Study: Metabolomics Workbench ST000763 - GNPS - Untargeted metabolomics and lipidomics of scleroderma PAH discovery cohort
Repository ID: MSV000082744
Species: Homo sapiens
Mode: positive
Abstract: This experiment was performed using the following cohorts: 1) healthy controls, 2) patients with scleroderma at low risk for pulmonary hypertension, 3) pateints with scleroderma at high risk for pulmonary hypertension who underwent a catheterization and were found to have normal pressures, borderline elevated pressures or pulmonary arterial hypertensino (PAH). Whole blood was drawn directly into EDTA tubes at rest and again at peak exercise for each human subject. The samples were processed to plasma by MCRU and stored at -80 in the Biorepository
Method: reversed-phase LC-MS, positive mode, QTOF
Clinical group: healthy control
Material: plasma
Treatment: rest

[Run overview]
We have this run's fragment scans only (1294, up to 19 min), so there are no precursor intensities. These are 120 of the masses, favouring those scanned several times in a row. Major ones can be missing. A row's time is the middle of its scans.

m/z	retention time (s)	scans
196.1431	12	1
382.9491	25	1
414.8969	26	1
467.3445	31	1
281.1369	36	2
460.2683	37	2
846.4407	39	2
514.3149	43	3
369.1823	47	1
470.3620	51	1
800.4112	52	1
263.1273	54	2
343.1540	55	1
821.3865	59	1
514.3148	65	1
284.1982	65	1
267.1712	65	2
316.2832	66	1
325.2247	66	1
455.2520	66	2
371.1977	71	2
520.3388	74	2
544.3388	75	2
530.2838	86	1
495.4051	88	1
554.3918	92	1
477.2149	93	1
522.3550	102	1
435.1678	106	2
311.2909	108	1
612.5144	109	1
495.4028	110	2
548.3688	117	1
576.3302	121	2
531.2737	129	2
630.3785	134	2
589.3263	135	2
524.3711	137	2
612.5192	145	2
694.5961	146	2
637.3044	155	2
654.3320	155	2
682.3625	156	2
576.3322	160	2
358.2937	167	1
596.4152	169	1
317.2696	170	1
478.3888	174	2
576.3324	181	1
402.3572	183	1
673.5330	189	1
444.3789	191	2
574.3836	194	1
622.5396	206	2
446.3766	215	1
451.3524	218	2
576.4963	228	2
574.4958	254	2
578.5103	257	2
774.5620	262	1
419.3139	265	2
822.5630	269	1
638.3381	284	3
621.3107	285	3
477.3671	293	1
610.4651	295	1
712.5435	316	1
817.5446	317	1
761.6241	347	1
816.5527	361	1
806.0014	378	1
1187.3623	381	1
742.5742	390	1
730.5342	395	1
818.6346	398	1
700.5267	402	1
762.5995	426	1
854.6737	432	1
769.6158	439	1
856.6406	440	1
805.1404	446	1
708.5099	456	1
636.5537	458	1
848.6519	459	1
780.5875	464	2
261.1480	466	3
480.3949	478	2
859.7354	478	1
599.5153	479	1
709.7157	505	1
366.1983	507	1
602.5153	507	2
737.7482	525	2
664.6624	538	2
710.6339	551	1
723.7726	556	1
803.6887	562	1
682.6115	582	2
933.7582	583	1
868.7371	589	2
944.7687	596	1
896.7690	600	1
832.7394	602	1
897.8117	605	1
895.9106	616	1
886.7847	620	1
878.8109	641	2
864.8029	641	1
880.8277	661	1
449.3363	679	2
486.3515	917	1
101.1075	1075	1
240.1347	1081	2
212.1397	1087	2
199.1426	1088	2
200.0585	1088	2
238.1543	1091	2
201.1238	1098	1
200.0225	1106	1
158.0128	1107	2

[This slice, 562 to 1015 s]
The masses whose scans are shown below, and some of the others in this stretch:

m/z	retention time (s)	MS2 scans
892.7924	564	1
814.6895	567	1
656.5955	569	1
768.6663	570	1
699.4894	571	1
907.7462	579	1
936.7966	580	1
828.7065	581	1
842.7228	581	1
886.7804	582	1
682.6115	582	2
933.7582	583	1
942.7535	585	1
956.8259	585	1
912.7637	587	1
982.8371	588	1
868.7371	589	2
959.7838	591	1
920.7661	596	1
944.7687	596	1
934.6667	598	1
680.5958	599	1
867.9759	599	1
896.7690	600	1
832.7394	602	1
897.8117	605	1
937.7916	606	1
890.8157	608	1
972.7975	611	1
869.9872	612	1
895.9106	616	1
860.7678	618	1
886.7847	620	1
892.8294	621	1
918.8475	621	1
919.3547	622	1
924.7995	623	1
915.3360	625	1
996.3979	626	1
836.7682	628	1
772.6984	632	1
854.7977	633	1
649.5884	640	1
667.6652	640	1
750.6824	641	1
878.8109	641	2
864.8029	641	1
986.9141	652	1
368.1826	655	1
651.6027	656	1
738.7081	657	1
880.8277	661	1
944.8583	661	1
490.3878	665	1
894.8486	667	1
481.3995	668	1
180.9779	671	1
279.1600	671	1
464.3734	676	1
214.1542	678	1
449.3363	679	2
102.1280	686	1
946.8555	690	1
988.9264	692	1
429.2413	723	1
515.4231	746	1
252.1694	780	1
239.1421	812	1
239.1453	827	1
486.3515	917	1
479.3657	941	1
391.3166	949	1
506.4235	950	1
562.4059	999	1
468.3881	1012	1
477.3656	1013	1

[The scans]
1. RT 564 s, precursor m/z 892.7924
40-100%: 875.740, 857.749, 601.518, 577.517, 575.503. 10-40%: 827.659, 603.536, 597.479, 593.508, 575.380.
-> Ion formula C55H106NO7+; adduct and structure open.

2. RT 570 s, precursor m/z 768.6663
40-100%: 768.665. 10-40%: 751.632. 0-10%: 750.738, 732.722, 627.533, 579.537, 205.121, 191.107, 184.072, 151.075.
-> No annotation.

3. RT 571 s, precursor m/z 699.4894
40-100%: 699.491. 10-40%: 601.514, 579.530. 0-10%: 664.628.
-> Likely the lipid PA 34:0 (C37H73O8P, [M+Na]+). Confidence 0.87.
Peak assignments: 579.530 C35H72NaO4+; 601.514 C37H70NaO4+ loss of H3PO4; 699.491 C37H73NaO8P+ precursor

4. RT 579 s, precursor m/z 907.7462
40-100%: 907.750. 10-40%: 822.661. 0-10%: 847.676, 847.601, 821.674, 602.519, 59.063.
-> Tentative composition C57H99N2O6+. Another ion of the same compound would help confirm this. Confidence 0.68.
Peak assignments: 821.674 C52H89N2O5+ loss of C5H10O; 822.661 C52H88NO6+ loss of C5H11N; 907.750 C57H99N2O6+ precursor

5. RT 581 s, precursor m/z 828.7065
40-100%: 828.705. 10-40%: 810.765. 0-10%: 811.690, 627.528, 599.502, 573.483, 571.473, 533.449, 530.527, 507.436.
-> Tentative composition C52H94NO6+.

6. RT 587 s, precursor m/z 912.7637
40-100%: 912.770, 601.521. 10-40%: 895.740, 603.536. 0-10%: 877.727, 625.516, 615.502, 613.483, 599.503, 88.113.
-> Tentative composition C57H102NO7+.
Peak assignments: 599.503 C39H67O4+; 601.521 C39H69O4+; 603.536 C39H71O4+; 613.483 C39H65O5+; 625.516 C41H69O4+; 895.740 C57H99O7+ loss of NH3; 912.770 C57H102NO7+ precursor

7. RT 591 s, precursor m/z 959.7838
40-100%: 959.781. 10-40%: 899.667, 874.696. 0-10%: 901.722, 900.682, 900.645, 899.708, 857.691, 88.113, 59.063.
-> Tentative composition C61H103N2O6+. Another ion of the same compound would help confirm this. Confidence 0.65.
Peak assignments: 88.113 C5H14N+; 857.691 C59H89N2O2+; 874.696 C56H92NO6+ loss of C5H11N; 899.708 C59H95O6+ loss of C2H8N2; 901.722 C58H95NO6+•; 959.781 C61H103N2O6+ precursor

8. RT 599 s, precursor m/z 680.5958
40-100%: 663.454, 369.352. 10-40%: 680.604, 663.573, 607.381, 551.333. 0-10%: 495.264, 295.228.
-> Ion formula C45H78NO3+; adduct and structure open. This scan alone may not settle the call.

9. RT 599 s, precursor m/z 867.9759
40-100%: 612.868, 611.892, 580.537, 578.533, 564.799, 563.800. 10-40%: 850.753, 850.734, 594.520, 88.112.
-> Low-mass fragments fit 88.112 C5H14N+.

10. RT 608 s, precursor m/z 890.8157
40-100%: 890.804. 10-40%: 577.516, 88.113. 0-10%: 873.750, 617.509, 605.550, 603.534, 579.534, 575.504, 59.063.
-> Ion formula C56H108NO6+; adduct and structure open. Confidence 1.00. Likely class: Glycerolipids.
Peak assignments: 575.504 C37H67O4+; 577.516 C37H69O4+; 579.534 C37H71O4+; 603.534 C39H71O4+; 605.550 C39H73O4+

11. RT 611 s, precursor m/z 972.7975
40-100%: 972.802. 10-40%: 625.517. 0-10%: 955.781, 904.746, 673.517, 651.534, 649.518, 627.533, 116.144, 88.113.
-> Tentative composition C63H106NO6+. Confidence 0.89.
Peak assignments: 625.517 C41H69O4+; 627.533 C41H71O4+; 649.518 C43H69O4+; 651.534 C43H71O4+; 673.517 C45H69O4+; 955.781 C63H103O6+ loss of NH3; 972.802 C63H106NO6+ precursor

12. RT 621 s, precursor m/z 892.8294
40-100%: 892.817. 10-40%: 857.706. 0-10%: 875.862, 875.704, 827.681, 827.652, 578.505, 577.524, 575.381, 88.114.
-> Tentative composition C56H110NO6+. This scan alone may not settle the call.

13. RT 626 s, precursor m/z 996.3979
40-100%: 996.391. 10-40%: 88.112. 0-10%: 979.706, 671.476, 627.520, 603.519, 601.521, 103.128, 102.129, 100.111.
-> Low-mass fragments fit 100.111 C6H14N+, 88.112 C5H14N+.

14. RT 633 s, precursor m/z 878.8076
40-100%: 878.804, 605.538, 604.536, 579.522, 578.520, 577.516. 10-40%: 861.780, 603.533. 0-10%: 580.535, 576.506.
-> Tentative composition C55H106NO6+. What was isolated is the M+2 isotope of that ion.

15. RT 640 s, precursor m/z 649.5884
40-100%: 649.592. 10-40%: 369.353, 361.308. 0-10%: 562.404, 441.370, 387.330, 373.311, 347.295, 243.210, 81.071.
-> A weak lead: CE 18:2, C45H76O2, [M+H]+. Confidence 0.57.
Peak assignments: 243.210 C18H27+; 347.295 C23H39O2+; 369.353 C27H45+; 373.311 C25H41O2+; 649.592 C45H77O2+ precursor

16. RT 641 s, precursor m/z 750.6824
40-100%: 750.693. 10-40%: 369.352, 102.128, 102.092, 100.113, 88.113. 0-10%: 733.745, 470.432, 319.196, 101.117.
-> Low-mass fragments fit 102.128 C6H16N+, 102.092 C5H12NO+, 100.113 C6H14N+, 88.113 C5H14N+.

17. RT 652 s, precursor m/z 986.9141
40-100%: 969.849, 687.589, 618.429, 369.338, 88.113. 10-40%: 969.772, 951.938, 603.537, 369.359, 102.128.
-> Tentative composition C63H120NO6+.

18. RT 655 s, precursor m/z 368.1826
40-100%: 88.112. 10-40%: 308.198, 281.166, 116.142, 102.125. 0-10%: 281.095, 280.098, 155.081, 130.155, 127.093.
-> Tentative composition C20H27NNaO4+. Confidence 0.62.
Ranked candidates for C20H27NO4 [M+Na]+: Bevantolol, COc1ccc(CCNCC(O)COc2cccc(C)c2)cc1OC: 17%; none of these: 83%
Peak assignments: 88.112 C5H14N+

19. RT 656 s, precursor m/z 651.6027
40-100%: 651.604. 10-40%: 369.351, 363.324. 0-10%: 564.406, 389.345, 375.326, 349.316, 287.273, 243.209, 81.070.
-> A weak lead: CE 18:1, C45H78O2, [M+H]+. Confidence 0.59.
Peak assignments: 81.070 C6H9+; 287.273 C21H35+; 363.324 C24H43O2+; 369.351 C27H45+; 375.326 C25H43O2+; 651.604 C45H79O2+ precursor

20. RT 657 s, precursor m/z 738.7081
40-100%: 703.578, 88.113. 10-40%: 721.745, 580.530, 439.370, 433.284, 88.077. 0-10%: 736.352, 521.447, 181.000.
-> Tentative composition C50H92NO2+. This scan alone may not settle the call.

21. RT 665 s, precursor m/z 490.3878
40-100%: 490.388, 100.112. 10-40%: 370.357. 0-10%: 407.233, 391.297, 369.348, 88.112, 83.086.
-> Ion C30H52NO4+, likely [M+H]+ of C30H51NO4; structure open. Confidence 0.71. Likely class: Steroids and steroid derivatives. This scan alone may not settle the call.
Peak assignments: 83.086 C6H11+; 88.112 C5H14N+; 100.112 C6H14N+; 490.388 C30H52NO4+ precursor

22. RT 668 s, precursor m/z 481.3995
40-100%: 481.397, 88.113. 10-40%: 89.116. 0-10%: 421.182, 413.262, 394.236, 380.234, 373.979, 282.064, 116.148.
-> Low-mass fragments fit 88.113 C5H14N+.

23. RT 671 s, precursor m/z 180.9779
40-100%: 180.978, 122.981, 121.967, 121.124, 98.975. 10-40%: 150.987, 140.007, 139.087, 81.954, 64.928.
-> Reads as inorganic or metal-containing ion. Confidence 0.80.

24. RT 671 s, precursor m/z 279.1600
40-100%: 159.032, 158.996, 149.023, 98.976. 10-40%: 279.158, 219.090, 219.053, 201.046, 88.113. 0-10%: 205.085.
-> Likely calcium adduct ion: CaC10H27N2O4+. Confidence 0.73.

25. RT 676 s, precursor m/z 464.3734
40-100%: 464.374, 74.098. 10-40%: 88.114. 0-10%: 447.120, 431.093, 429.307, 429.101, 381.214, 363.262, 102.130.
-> Ion formula C28H50NO4+; adduct and structure open. This scan alone may not settle the call.

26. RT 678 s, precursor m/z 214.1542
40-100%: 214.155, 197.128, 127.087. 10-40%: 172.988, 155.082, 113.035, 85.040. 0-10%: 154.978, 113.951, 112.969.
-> Ion C10H20N3O2+, likely [M+H]+ of C10H19N3O2; structure open. Confidence 0.82.
Peak assignments: 85.040 C3H5N2O+; 113.035 C4H5N2O2+; 127.087 C6H11N2O+ loss of C4H9NO; 155.082 C7H11N2O2+ loss of C3H9N; 197.128 C10H17N2O2+ loss of NH3; 214.155 C10H20N3O2+ precursor

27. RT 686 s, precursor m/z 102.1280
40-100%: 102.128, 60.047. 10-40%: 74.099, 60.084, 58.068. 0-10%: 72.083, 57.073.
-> Tentative composition C6H16N+. Much of the strong signal is not assigned to this ion.

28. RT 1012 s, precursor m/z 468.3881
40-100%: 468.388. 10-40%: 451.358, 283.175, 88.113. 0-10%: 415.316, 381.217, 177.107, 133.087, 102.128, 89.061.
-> Tentative composition C24H54NO7+. The call may need more than this one scan. Confidence 0.63.
Peak assignments: 283.175 C12H27O7+; 468.388 C24H54NO7+ precursor

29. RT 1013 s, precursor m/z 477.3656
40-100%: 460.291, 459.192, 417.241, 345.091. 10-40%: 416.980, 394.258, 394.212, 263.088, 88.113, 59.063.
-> Low-mass fragments fit 88.113 C5H14N+.

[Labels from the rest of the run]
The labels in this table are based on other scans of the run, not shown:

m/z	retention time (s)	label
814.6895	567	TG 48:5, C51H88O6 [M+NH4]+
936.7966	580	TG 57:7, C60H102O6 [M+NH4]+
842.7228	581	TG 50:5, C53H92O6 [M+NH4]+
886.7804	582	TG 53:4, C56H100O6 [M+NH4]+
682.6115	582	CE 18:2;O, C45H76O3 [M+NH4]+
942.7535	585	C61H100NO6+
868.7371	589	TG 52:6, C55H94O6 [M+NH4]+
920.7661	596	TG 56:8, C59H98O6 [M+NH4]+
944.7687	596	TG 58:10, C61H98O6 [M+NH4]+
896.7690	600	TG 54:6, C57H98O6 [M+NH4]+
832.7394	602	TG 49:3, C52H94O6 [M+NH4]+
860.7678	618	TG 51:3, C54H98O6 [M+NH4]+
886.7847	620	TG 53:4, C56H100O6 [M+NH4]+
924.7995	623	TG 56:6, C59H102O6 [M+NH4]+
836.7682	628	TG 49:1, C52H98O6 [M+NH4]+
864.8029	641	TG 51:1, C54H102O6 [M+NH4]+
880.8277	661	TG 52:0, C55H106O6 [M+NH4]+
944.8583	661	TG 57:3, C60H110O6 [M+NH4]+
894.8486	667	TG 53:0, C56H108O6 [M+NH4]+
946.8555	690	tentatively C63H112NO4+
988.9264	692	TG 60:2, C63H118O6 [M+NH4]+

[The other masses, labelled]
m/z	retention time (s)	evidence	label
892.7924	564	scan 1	probably C55H106NO7+
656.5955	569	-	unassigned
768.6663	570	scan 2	unassigned
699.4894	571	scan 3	likely PA 34:0, C37H73O8P [M+Na]+
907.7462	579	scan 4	tentatively C57H99N2O6+
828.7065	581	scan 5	tentatively C52H94NO6+
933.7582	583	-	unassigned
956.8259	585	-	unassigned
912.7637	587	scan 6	tentatively C57H102NO7+
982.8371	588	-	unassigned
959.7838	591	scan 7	tentatively C61H103N2O6+
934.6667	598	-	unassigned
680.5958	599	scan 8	probably C45H78NO3+
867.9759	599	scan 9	unassigned
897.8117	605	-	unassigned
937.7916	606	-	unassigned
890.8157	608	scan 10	C56H108NO6+
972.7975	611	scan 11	tentatively C63H106NO6+
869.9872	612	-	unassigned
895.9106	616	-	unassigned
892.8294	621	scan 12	tentatively C56H110NO6+
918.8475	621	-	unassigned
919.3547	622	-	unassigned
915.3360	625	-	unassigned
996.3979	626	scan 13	unassigned
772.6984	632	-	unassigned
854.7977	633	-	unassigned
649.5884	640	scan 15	tentatively CE 18:2, C45H76O2 [M+H]+
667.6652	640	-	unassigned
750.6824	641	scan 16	unassigned
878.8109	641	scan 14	perhaps an isotope peak of C55H106NO6+
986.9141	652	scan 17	tentatively C63H120NO6+
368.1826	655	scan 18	tentatively C20H27NNaO4+
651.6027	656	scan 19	tentatively CE 18:1, C45H78O2 [M+H]+
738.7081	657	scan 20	tentatively C50H92NO2+
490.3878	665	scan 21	probably C30H51NO4 [M+H]+
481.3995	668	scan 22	unassigned
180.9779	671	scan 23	probably an inorganic or metal-containing ion
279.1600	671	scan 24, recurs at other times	probably a calcium adduct ion (perhaps background, or a peak's tail)
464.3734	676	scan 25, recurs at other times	probably C28H50NO4+ (perhaps background, or a peak's tail)
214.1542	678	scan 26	probably C10H19N3O2 [M+H]+
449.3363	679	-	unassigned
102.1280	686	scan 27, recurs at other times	tentatively C6H16N+ (the spectrum may be mixed) (perhaps background, or a peak's tail)
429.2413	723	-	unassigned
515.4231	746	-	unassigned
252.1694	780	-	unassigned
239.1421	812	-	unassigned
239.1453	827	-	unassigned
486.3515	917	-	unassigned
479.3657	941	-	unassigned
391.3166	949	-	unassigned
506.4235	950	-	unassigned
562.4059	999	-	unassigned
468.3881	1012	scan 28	tentatively C24H54NO7+
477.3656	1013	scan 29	unassigned